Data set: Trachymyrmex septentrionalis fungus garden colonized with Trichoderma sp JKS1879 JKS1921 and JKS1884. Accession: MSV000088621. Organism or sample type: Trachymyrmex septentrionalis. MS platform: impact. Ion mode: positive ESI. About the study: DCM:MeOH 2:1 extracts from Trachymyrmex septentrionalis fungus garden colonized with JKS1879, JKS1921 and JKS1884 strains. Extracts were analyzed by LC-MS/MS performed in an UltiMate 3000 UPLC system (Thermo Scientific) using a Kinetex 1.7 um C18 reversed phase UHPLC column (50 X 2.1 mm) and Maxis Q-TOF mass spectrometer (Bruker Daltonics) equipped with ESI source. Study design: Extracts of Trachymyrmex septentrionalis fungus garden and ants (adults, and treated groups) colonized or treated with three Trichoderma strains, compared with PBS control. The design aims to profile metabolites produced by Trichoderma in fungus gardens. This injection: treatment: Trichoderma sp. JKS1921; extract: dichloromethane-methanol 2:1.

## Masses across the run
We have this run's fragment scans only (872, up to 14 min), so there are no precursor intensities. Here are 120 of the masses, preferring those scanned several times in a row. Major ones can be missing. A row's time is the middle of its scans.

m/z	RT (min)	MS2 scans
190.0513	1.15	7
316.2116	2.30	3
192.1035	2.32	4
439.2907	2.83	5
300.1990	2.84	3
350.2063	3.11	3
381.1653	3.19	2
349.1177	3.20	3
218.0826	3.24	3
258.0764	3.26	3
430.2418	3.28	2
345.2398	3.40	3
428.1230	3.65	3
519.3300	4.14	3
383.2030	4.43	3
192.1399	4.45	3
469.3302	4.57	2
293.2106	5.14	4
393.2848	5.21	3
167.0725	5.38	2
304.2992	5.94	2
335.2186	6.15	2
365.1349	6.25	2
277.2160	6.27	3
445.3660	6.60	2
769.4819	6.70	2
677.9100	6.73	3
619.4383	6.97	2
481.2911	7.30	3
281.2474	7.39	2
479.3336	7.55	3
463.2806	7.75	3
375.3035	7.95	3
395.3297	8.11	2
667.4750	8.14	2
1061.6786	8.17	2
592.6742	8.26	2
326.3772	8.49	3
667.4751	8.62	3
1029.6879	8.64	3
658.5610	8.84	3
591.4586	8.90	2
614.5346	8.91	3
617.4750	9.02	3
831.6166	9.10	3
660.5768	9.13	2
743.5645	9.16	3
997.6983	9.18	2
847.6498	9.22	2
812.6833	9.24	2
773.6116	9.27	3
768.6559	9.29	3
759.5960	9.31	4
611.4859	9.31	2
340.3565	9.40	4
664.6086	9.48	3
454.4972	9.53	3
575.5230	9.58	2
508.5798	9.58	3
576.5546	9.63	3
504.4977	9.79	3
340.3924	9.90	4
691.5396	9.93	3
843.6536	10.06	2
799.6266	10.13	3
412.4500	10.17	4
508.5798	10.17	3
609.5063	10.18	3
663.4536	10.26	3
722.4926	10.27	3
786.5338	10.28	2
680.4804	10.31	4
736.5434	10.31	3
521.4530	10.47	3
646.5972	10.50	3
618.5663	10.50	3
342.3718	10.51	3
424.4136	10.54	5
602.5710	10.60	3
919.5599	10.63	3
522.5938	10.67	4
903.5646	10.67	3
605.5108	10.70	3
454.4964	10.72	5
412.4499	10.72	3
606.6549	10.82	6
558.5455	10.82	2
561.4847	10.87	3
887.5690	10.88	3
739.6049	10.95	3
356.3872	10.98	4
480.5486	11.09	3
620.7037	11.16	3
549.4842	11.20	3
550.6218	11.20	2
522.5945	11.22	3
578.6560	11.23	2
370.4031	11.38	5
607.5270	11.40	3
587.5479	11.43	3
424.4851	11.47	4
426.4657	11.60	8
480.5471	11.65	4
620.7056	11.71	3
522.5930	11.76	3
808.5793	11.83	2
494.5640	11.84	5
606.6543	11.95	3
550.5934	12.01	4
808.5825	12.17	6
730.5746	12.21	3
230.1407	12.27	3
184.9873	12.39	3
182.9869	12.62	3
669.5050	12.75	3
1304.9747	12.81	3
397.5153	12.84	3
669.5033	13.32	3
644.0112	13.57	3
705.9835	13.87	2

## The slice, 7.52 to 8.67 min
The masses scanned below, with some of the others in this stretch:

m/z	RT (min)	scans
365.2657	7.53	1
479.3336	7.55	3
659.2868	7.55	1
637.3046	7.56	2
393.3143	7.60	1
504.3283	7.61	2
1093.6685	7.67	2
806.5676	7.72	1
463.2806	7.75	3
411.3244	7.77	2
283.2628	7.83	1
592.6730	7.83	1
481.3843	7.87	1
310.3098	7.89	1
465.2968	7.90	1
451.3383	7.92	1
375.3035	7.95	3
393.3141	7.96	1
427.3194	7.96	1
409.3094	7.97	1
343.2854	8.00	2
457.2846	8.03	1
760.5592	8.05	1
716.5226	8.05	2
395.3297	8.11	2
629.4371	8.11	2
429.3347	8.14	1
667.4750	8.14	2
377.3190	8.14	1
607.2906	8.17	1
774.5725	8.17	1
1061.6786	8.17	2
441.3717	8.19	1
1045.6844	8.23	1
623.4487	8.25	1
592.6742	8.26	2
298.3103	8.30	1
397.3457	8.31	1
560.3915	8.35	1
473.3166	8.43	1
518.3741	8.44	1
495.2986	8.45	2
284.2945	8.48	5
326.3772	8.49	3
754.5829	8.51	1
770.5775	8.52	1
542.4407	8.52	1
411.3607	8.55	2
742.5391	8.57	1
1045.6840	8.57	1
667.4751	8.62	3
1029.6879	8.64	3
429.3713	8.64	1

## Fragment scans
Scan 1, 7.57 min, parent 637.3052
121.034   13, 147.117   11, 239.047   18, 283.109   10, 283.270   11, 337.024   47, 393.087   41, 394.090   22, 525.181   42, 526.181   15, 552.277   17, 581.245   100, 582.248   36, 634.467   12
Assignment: Best ion formula, uncertain: C33H51O8P2+. Confidence 0.58.
Candidates for C33H50O8P2 [M+H]+, with the chance of each: CC(C)(C)c1ccc(OP2(=O)OCC3(CO2)COP(=O)(Oc2ccc(C(C)(C)C)cc2C(C)(C)C)OC3)c(C(C)(C)C)c1 0.47; none of these 0.53
Peaks: 147.117 = C11H15+; 283.109 = C14H20O4P+; 393.087 = C15H23O8P2+; 525.181 = C25H35O8P2+; 581.245 = C29H43O8P2+

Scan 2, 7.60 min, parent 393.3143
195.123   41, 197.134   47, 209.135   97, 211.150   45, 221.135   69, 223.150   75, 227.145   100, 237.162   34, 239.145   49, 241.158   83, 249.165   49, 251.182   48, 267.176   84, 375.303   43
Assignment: Best ion formula, uncertain: C28H41O+. Confidence 0.80.
Peaks: 197.134 = C15H17+; 209.135 = C16H17+; 211.150 = C16H19+; 221.135 = C17H17+; 223.150 = C17H19+; 227.145 = C16H19O+; 239.145 = C17H19O+; 241.158 = C17H21O+; 249.165 = C19H21+; 251.182 = C19H23+; 267.176 = C19H23O+

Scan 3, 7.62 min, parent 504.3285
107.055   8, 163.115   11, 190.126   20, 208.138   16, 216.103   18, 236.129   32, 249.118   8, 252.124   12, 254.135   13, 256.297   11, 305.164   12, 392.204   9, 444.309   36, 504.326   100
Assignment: Mass differences fit C2H4O2 to 444.309.

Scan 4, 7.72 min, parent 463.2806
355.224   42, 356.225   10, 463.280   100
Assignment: Tentative formulas, best first: C25H39N2O6+ 0.13.

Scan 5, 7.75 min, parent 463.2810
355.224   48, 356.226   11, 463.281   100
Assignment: Ion C28H40NaO4+, likely [M+Na]+ of C28H40O4; structure open. Confidence 0.76.
Candidates for C28H40O4 [M+Na]+, with the chance of each: Jiangxienone, CC(C)C(C)C=CC(C)C1CCC2C(=CC(=O)OC3(C)CCC=CC3=O)C(=O)CCC21C 0.48; none of these 0.52
Peaks: 355.224 = C21H32NaO3+; 463.281 = C28H40NaO4+ (precursor)

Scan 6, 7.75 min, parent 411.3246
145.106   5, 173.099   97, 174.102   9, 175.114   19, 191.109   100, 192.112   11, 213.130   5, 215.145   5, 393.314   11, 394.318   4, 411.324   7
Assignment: The ion is C28H43O2+. A better scan would help confirm this. Confidence 0.96.
Peaks: 175.114 = C12H15O+; 191.109 = C12H15O2+; 215.145 = C15H19O+; 411.324 = C28H43O2+ (precursor)

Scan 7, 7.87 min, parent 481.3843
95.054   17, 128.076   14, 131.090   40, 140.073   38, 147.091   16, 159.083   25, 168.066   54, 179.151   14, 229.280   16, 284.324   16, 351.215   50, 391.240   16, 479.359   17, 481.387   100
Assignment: Unassigned.

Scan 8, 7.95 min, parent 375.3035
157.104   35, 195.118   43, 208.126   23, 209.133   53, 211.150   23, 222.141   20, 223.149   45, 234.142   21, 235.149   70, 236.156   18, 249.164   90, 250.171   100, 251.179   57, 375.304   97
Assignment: Best ion formula, uncertain: C28H39+. This ion alone may not settle the call. Confidence 0.83.
Peaks: 195.118 = C15H15+; 208.126 = C16H16+•; 209.133 = C16H17+; 211.150 = C16H19+; 222.141 = C17H18+•; 223.149 = C17H19+; 234.142 = C18H18+•; 235.149 = C18H19+; 236.156 = C18H20+•; 249.164 = C19H21+; 250.171 = C19H22+•; 251.179 = C19H23+; 375.304 = C28H39+ (precursor)

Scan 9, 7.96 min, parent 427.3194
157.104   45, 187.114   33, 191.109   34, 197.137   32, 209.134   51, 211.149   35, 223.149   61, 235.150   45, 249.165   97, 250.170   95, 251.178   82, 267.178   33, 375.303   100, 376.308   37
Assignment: The ion is C28H43O3+. A better scan would help confirm this.

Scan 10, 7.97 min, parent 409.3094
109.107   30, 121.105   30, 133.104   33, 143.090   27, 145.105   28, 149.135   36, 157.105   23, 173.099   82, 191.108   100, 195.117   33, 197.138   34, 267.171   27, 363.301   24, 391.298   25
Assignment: Best ion formula, uncertain: C28H41O2+. Some main peaks are unassigned, so the spectrum may be mixed.

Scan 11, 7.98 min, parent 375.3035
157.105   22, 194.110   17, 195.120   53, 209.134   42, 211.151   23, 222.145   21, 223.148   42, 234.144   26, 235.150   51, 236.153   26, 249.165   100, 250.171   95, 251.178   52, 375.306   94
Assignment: Best ion formula, uncertain: C28H39+. This ion alone may not settle the call.

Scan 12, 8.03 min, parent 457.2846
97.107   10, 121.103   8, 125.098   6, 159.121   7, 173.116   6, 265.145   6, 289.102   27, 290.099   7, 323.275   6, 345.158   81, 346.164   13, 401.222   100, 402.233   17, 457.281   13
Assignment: Best ion formula, uncertain: C28H42O3P+. A better scan would help confirm this.

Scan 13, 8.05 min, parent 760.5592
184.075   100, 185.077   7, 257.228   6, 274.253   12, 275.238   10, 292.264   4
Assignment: Best ion formula, uncertain: C40H79N3O8P+. Confidence 0.70.
Candidates for C40H79N3O8P [M+H]+, with the chance of each: CCCCCCCCCCCCCCCC(=O)OCC(COP(=O)(O)OCC[N+](C)(C)C)OC(=O)CCCCCCCCCCC1(CCCC)N=N1 0.13; CCCCCCCCCCCCCC(=O)OCC(COP(=O)(O)OCC[N+](C)(C)C)OC(=O)CCCCC1(CCCCCCCCCCCC)N=N1 0.06; CCCCCCCCCCCCCCCC(=O)OCC(COP(=O)(O)OCC[N+](C)(C)C)OC(=O)CCCCC1(CCCCCCCCCC)N=N1 0.05; CCCCCCCCCCCCCC(=O)OCC(COP(=O)(O)OCC[N+](C)(C)C)OC(=O)CCCCCCCCCCCCC1(CCCC)N=N1 0.05; none of these 0.71
Peaks: 184.075 = C5H15NO4P+; 257.228 = C19H29+; 274.253 = C19H32N+; 275.238 = C19H31O+; 292.264 = C19H34NO+

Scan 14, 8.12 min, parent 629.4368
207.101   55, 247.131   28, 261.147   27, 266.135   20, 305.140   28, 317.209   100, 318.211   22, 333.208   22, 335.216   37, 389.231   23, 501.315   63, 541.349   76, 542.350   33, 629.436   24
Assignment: Unassigned.

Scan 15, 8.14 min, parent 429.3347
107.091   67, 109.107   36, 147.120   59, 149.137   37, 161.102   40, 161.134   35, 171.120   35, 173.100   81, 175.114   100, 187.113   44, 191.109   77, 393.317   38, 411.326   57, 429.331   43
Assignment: Mass differences fit H2O to 411.326, 2 H2O to 393.317. Small ions: 161.134 C12H17+.

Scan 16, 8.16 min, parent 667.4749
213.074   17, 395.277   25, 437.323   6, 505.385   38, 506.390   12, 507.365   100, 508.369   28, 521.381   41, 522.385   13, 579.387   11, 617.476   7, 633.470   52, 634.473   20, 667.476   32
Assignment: Ion C36H68NaO9+, likely [M+Na]+ of C36H68O9; structure open. Confidence 0.75.
Peaks: 213.074 = C8H14NaO5+; 395.277 = C21H40NaO5+; 437.323 = C24H46NaO5+; 505.385 = C29H54NaO5+; 507.365 = C28H52NaO6+; 521.381 = C29H54NaO6+; 579.387 = C31H56NaO8+; 667.476 = C36H68NaO9+ (precursor)

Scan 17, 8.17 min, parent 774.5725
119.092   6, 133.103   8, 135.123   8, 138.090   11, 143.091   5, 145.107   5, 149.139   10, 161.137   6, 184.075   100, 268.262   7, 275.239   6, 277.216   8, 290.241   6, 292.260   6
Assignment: Small ions: 149.139 C5H17N4O+, 133.103 C10H13+.

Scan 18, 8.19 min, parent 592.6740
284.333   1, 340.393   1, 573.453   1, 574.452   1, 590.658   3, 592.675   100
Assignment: The ion is C41H86N+.

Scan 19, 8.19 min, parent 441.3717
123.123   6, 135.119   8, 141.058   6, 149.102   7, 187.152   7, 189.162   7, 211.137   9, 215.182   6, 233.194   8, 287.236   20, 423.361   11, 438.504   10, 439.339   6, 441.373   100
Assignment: The ion is C30H49O2+.

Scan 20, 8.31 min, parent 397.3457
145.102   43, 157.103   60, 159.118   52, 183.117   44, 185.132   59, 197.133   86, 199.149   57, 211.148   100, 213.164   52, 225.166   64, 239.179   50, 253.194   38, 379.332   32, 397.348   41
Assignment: The ion is C28H45O+. Confidence 1.00. Likely class: Steroids and steroid derivatives.
Peaks: 145.102 = C11H13+; 157.103 = C12H13+; 159.118 = C12H15+; 183.117 = C14H15+; 185.132 = C14H17+; 197.133 = C15H17+; 199.149 = C15H19+; 211.148 = C16H19+; 213.164 = C16H21+; 225.166 = C17H21+; 239.179 = C18H23+; 397.348 = C28H45O+ (precursor)

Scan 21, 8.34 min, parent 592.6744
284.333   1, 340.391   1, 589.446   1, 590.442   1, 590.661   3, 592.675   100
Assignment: The ion is C41H86N+.

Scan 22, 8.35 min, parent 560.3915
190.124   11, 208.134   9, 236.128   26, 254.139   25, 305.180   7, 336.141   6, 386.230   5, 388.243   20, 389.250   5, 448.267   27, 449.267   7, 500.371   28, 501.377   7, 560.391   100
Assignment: Ion C31H55NNaO6+, likely [M+Na]+ of C31H55NO6; structure open. Confidence 0.83.
Peaks: 190.124 = C12H16NO+; 208.134 = C12H18NO2+; 336.141 = C15H23NNaO6+; 386.230 = C21H33NNaO4+; 448.267 = C23H39NNaO6+; 500.371 = C29H51NNaO4+; 560.391 = C31H55NNaO6+ (precursor)

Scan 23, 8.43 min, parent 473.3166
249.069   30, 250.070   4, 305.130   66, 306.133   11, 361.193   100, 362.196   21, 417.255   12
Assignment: Ion C29H46O3P+, likely [M+H]+ of C29H45O3P; structure open. Confidence 0.94. Likely class: Benzene and substituted derivatives.
Candidates for C29H45O3P [M+H]+, with the chance of each: CC(C)(C)c1ccc(OP(C)(=O)Oc2ccc(C(C)(C)C)cc2C(C)(C)C)c(C(C)(C)C)c1 0.25; bis(2,4-ditert-butylphenyl) methyl phosphite, COP(Oc1ccc(C(C)(C)C)cc1C(C)(C)C)Oc1ccc(C(C)(C)C)cc1C(C)(C)C 0.14; Cc1cc(C(C)(C)C)c(OP(O)Oc2ccc(C(C)(C)C)cc2C(C)(C)C)c(C(C)(C)C)c1 0.11; none of these 0.50
Peaks: 249.069 = C13H14O3P+; 305.130 = C17H22O3P+; 361.193 = C21H30O3P+; 417.255 = C25H38O3P+

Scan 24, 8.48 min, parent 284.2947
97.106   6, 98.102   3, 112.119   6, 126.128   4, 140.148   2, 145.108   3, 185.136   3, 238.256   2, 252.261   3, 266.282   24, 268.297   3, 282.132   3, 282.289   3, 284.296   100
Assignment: Ion C18H38NO+, likely [M+H]+ of C18H37NO; structure open.

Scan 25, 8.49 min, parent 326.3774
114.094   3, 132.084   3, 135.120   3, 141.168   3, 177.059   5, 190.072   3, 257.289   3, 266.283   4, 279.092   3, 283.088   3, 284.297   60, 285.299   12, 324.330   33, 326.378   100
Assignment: Best ion formula, uncertain: C22H48N+. A better scan would help confirm this.

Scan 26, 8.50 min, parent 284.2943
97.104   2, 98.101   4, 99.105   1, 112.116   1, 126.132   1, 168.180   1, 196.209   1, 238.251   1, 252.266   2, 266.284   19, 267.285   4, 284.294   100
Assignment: The ion is C18H38NO+. A better scan would help confirm this.

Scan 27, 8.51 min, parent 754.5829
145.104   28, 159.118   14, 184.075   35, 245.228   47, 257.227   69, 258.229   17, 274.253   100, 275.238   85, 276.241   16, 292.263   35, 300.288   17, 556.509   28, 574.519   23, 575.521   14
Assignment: Small ions: 159.118 C12H15+.

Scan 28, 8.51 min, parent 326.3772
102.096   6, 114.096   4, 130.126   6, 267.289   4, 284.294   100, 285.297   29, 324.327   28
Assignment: Best ion formula, uncertain: C22H48N+. A better scan would help confirm this.

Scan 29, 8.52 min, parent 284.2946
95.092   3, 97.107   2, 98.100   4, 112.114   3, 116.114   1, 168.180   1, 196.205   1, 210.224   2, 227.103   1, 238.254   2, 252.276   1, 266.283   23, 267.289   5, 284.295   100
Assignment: The ion is C18H38NO+. A better scan would help confirm this.

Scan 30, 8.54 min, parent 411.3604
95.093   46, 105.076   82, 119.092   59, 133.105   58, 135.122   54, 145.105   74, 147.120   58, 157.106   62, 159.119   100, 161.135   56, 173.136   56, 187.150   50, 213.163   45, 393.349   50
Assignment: Best ion formula, uncertain: C29H47O+. This ion alone may not settle the call. Some main peaks are unassigned, so the spectrum may be mixed.

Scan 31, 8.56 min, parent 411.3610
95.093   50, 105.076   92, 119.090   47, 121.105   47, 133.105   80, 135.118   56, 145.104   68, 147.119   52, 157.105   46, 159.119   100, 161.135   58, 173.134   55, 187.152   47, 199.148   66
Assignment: Best ion formula, uncertain: C29H47O+. This ion alone may not settle the call. Some main peaks are unassigned, so the spectrum may be mixed.

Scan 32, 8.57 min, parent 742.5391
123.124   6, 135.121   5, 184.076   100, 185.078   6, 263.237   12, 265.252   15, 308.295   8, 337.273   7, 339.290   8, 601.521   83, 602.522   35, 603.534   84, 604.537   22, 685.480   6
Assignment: The ion is C41H77NO8P+. Confidence 0.98. Likely class: Glycerophospholipids.
Peaks: 184.076 = C12H10NO+; 263.237 = C18H31O+; 308.295 = C20H38NO+; 339.290 = C21H39O3+; 601.521 = C39H69O4+; 685.480 = C38H70O8P+

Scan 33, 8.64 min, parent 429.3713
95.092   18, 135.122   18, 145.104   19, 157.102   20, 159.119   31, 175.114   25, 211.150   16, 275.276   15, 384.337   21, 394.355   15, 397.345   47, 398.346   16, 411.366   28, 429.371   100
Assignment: Ion C29H49O2+, likely [M+H]+ of C29H48O2; structure open.

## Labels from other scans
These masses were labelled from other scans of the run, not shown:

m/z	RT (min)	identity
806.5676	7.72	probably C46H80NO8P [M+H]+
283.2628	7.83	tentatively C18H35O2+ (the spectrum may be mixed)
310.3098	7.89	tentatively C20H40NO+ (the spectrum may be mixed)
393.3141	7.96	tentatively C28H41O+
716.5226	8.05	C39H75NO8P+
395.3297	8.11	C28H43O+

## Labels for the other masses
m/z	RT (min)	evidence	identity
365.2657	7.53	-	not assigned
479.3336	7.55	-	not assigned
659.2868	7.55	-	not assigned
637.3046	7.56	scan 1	tentatively C33H51O8P2+
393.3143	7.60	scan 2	tentatively C28H41O+
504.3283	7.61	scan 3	not assigned
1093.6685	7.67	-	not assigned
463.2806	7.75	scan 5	probably C28H40O4 [M+Na]+
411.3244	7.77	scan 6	probably C28H43O2+
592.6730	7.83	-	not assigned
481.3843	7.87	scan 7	not assigned
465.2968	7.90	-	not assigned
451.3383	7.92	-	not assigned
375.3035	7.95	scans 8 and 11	tentatively C28H39+
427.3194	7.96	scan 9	probably C28H43O3+
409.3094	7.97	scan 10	tentatively C28H41O2+ (the spectrum may be mixed)
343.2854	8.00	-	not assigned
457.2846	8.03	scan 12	tentatively C28H42O3P+
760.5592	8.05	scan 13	tentatively C40H79N3O8P+
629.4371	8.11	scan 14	not assigned
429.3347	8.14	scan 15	not assigned
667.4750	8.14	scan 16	probably C36H68O9 [M+Na]+
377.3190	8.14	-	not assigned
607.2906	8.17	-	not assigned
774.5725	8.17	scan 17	not assigned
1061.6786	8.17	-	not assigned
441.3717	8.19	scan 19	probably C30H49O2+
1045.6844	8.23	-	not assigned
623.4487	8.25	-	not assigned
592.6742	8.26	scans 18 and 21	probably C41H86N+
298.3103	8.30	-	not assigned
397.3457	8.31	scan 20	C28H45O+
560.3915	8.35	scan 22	probably C31H55NO6 [M+Na]+
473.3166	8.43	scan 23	probably C29H45O3P [M+H]+
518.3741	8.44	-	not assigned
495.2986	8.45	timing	probably [M+Na]+ of the molecule that gives 473.3166 (C29H45O3P)
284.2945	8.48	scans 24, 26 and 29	probably C18H37NO [M+H]+
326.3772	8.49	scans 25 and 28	tentatively C22H48N+
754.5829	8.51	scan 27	not assigned
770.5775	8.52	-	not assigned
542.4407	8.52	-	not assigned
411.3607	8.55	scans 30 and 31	tentatively C29H47O+ (the spectrum may be mixed)
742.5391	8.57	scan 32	C41H77NO8P+
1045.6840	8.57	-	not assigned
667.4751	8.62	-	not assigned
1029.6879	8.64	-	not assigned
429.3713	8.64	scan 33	probably C29H48O2 [M+H]+

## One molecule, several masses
- At 8.43 min, 2 masses probably come from one molecule, C29H45O3P: 473.3166 [M+H]+ and 495.2986 [M+Na]+.